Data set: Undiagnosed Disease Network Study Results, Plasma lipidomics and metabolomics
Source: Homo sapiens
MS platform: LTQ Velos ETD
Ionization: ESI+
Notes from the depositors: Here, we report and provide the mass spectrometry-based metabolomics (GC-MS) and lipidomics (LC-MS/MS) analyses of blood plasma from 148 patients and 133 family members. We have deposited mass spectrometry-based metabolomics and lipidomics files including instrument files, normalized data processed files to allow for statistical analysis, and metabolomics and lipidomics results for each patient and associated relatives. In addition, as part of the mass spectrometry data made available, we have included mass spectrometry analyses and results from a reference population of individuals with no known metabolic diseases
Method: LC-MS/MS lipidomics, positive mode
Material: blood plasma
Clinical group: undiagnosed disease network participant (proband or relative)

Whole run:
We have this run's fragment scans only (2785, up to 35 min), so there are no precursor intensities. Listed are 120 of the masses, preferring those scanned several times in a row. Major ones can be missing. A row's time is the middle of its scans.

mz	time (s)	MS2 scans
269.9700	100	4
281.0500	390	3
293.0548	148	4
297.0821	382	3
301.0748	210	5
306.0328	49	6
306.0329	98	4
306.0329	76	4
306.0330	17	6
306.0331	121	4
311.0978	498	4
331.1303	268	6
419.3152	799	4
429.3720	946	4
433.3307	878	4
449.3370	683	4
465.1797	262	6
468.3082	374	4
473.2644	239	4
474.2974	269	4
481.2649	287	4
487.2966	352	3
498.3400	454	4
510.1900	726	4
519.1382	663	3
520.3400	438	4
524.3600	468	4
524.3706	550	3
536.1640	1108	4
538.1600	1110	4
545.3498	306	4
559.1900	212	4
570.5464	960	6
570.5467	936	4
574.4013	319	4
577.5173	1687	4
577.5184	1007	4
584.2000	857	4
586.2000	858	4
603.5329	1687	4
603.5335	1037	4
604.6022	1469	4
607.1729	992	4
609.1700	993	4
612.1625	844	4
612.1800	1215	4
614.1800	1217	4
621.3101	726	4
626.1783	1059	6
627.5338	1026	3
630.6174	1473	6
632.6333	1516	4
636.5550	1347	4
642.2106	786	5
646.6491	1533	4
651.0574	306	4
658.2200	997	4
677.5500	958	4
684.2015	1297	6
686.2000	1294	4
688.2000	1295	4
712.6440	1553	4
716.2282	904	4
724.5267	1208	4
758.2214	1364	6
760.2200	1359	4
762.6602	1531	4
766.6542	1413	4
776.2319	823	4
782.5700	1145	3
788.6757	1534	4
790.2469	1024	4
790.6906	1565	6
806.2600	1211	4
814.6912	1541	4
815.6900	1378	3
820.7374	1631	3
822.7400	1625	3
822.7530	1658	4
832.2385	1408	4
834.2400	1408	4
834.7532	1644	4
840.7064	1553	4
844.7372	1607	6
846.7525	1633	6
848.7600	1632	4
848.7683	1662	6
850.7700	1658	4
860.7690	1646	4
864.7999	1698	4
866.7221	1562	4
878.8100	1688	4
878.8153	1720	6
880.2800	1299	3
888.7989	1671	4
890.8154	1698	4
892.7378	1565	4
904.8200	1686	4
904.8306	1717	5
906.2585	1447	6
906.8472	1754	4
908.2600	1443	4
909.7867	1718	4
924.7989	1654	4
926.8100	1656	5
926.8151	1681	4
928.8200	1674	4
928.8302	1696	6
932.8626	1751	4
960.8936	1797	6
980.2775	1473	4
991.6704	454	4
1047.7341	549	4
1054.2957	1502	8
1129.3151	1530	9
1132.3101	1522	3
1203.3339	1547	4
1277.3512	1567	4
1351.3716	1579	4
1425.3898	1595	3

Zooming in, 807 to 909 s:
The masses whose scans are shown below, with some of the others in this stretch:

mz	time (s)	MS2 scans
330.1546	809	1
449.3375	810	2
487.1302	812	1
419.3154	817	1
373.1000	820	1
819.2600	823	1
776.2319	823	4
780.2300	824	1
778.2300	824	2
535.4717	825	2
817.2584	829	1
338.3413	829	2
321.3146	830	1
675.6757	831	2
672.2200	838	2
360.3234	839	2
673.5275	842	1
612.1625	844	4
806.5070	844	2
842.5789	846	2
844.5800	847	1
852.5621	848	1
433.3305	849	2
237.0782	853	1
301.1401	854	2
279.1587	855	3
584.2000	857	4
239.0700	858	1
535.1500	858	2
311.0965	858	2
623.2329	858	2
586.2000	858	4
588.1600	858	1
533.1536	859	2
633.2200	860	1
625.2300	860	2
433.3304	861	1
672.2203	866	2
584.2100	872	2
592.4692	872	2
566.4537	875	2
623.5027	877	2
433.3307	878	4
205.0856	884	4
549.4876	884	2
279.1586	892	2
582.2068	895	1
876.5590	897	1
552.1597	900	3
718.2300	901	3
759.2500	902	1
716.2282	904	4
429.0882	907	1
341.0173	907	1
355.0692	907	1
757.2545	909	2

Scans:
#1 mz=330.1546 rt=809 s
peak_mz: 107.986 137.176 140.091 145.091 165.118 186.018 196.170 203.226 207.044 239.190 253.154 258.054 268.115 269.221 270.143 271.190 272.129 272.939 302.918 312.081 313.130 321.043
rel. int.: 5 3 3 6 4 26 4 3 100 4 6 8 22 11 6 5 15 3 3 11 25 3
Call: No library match. No confident formula. Losses from the precursor: NH3 to 313.130.

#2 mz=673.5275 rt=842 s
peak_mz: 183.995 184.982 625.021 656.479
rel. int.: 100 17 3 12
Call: Best ion formula, uncertain: C37H74N2O6P+.

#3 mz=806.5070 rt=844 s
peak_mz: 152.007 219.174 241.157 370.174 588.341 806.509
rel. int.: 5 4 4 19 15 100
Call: [M+Na]+ of C48H69N3O6; a weak lead is CC(C)Cc1cc(Cn2c(=O)n(Cc3cc(CC(C)C)c(O)c(C(C)(C)C)c3)c(=O)n(Cc3cc(CC(C)C)c(O)c(C(C)(C)C)c3)c2=O)cc(C(C)(C)C)c1O or something close to it. Estimated probability 0.51. Class: Benzene and substituted derivatives.
Annotated peaks:
806.509 precursor
370.174 C18H25N3NaO4+
241.157 C15H22NaO+
219.174 C15H23O+
152.007 C3H3N3NaO3+

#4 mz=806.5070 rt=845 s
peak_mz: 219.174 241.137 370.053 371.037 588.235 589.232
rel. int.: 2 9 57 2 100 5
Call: Best ion formula, uncertain: C48H69N3NaO6+. A better scan would help confirm this. Much of the strong signal is not assigned to this ion.

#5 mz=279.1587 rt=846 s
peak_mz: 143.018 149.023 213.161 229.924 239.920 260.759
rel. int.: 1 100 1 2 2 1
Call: Likely formula C16H22O4 ([M+H]+, ion C16H23O4+). Estimated probability 0.92. Class: Benzene and substituted derivatives.
Annotated peaks:
149.023 C8H5O3+

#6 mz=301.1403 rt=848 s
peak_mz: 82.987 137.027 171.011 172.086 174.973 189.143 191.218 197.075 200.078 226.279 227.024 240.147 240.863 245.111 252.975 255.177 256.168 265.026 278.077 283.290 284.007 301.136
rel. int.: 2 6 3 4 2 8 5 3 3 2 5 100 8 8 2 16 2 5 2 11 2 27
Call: Best ion formula, uncertain: C16H22NaO4+. A better scan would help confirm this.

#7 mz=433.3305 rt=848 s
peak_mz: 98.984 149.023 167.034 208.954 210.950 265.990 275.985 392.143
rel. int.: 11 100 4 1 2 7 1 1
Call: Likely formula C27H44O4 ([M+H]+, ion C27H45O4+). Estimated probability 0.77. Class: Benzene and substituted derivatives.
Ranked candidates for C27H44O4 [M+H]+:
2-O-decyl 1-O-nonyl benzene-1,2-dicarboxylate, CCCCCCCCCCOC(=O)c1ccccc1C(=O)OCCCCCCCCC: 10%
not listed: 90%
Annotated peaks:
167.034 C8H7O4+
149.023 C8H5O3+

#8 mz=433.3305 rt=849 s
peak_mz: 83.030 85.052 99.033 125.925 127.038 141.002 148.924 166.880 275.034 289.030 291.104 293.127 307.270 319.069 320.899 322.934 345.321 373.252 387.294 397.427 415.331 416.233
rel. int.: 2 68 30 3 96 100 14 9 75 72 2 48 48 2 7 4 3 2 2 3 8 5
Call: Best ion formula, uncertain: C27H45O4+. A better scan would help confirm this. Much of the strong signal is not assigned to this ion.

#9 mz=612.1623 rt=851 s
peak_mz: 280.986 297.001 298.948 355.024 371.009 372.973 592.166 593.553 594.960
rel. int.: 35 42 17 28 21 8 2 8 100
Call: Reads as siloxane background ion. A better scan would help confirm this. Estimated probability 0.93.

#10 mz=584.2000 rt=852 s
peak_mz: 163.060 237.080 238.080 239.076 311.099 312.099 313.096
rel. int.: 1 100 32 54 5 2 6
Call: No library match. Tentative formulas, best first: C30H31N3NaO8+ 0.16.

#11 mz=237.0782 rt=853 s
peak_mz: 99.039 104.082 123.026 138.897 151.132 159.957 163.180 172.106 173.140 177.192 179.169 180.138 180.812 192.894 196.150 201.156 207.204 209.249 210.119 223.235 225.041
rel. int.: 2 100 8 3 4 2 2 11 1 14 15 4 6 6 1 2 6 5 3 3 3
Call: Best ion formula, uncertain: C12H14ClN2O+. A better scan would help confirm this. Much of the strong signal is not assigned to this ion.

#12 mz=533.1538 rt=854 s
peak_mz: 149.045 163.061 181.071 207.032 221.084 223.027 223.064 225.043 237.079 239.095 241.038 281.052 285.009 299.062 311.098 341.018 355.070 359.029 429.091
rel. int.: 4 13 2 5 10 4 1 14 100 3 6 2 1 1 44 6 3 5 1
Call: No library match. Tentative formulas, best first: C20H29N4O11S+ 0.28.

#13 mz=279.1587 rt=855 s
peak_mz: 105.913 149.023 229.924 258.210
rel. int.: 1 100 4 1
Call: Likely formula C16H22O4 ([M+H]+, ion C16H23O4+). Estimated probability 0.77. Class: Benzene and substituted derivatives.
Ranked candidates for C16H22O4 [M+H]+:
Dibutyl phthalate, CCCCOC(=O)c1ccccc1C(=O)OCCCC: 27%
Octyl hydrogen phthalate, CCCCCCCCOC(=O)c1ccccc1C(=O)O: 7%
Diisobutyl phthalate, CC(C)COC(=O)c1ccccc1C(=O)OCC(C)C: 7%
not listed: 59%
Annotated peaks:
149.023 C8H5O3+

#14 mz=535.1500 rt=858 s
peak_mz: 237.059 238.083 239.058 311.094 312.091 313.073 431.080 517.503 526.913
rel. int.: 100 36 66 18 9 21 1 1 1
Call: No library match. Tentative formulas, best first: C28H24FN2O8+ 0.09.

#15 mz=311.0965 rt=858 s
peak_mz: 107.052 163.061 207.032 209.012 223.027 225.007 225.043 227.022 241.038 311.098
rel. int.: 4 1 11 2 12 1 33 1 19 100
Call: Reads as siloxane background ion. Estimated probability 0.95.

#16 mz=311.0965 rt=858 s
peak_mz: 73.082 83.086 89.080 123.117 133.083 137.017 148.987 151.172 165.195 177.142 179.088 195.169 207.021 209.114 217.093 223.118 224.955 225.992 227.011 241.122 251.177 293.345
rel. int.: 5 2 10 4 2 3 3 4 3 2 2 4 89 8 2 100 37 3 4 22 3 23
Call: Reads as siloxane background ion. A better scan would help confirm this. Estimated probability 0.93.

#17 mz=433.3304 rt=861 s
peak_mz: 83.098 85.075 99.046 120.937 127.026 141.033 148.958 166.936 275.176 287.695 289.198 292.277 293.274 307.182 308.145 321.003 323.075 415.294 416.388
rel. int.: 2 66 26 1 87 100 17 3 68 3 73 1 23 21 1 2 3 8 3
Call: The ion is C27H45O4+. A better scan would help confirm this. Much of the strong signal is not assigned to this ion.

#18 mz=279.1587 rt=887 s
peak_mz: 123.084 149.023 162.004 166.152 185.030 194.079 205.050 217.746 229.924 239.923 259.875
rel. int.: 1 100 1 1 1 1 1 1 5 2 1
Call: Likely formula C16H22O4 ([M+H]+, ion C16H23O4+). Estimated probability 0.92. Class: Benzene and substituted derivatives.
Annotated peaks:
149.023 C8H5O3+

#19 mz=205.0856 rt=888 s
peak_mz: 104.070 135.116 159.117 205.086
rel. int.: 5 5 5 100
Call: Best ion formula, uncertain: C12H13O3+. A better scan would help confirm this.

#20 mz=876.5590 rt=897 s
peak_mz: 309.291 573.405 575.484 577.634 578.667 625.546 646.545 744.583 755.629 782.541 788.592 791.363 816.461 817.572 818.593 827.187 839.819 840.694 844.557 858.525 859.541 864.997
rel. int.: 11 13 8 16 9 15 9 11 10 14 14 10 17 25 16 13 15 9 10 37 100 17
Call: Best ion formula, uncertain: C45H83NO13P+. A better scan would help confirm this.

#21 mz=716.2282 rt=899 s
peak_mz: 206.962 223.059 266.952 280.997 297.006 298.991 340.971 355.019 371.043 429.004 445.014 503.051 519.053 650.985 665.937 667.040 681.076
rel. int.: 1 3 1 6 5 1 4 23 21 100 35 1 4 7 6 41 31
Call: Reads as siloxane background ion. A better scan would help confirm this. Estimated probability 0.93.

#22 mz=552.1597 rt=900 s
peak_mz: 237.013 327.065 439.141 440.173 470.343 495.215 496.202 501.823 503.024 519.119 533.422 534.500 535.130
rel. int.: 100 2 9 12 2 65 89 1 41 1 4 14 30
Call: Reads as siloxane background ion. A better scan would help confirm this. Estimated probability 0.93.

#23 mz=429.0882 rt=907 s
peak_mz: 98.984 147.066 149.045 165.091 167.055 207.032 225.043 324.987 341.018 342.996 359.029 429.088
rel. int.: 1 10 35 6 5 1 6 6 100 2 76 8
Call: Reads as siloxane background ion. Estimated probability 0.95.

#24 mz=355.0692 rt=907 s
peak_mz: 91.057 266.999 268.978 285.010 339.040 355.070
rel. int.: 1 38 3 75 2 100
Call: Reads as siloxane background ion. Estimated probability 0.95.

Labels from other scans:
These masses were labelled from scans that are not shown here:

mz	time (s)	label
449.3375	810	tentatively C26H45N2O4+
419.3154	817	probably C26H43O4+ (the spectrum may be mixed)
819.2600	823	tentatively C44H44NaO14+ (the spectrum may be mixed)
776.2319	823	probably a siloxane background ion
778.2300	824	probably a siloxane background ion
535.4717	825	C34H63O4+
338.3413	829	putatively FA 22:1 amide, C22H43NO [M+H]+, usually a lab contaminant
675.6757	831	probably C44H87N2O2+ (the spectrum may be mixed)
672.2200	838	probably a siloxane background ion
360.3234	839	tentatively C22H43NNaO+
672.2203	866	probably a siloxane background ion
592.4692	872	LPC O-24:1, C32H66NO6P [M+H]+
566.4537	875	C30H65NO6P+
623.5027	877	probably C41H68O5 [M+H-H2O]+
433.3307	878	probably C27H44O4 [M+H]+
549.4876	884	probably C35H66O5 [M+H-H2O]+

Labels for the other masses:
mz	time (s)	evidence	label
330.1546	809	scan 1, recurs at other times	unlabelled (perhaps background, or a peak's tail)
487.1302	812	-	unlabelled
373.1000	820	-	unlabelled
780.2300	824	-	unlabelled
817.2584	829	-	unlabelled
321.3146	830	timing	probably [M+H-NH3]+ of the molecule that gives 338.3413 (putatively FA 22:1 amide), usually a lab contaminant
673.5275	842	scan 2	tentatively C37H74N2O6P+
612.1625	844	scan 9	probably a siloxane background ion
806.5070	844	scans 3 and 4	tentatively CC(C)Cc1cc(Cn2c(=O)n(Cc3cc(CC(C)C)c(O)c(C(C)(C)C)c3)c(=O)n(Cc3cc(CC(C)C)c(O)c(C(C)(C)C)c3)c2=O)cc(C(C)(C)C)c1O or an isomer, C48H69N3O6 [M+Na]+, usually a lab contaminant
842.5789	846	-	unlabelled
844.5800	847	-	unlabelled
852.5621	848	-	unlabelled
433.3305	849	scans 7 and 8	probably C27H44O4 [M+H]+
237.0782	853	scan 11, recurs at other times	tentatively C12H14ClN2O+ (the spectrum may be mixed) (perhaps background, or a peak's tail)
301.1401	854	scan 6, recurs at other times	tentatively C16H22NaO4+ (perhaps background, or a peak's tail)
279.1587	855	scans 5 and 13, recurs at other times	probably C16H22O4 [M+H]+ (perhaps background, or a peak's tail)
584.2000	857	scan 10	unlabelled
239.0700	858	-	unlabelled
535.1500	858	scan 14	unlabelled
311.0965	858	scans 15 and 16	probably a siloxane background ion
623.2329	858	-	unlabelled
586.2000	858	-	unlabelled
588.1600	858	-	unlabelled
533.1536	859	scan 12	unlabelled
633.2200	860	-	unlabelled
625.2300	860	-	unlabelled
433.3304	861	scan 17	probably C27H45O4+ (the spectrum may be mixed)
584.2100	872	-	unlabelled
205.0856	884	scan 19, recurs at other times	tentatively C12H13O3+ (perhaps background, or a peak's tail)
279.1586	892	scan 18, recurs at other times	probably C16H22O4 [M+H]+ (perhaps background, or a peak's tail)
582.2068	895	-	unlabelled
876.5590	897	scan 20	tentatively C45H83NO13P+
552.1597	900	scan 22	probably a siloxane background ion
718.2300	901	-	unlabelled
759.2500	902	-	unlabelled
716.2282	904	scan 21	probably a siloxane background ion
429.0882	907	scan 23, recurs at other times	probably a siloxane background ion (perhaps background, or a peak's tail)
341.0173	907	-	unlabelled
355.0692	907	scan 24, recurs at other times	probably a siloxane background ion (perhaps background, or a peak's tail)
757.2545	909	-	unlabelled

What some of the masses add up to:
- At 829 s, 2 masses probably come from one molecule, putatively FA 22:1 amide (C22H43NO), usually a lab contaminant: 338.3413 [M+H]+ and 321.3146 [M+H-NH3]+.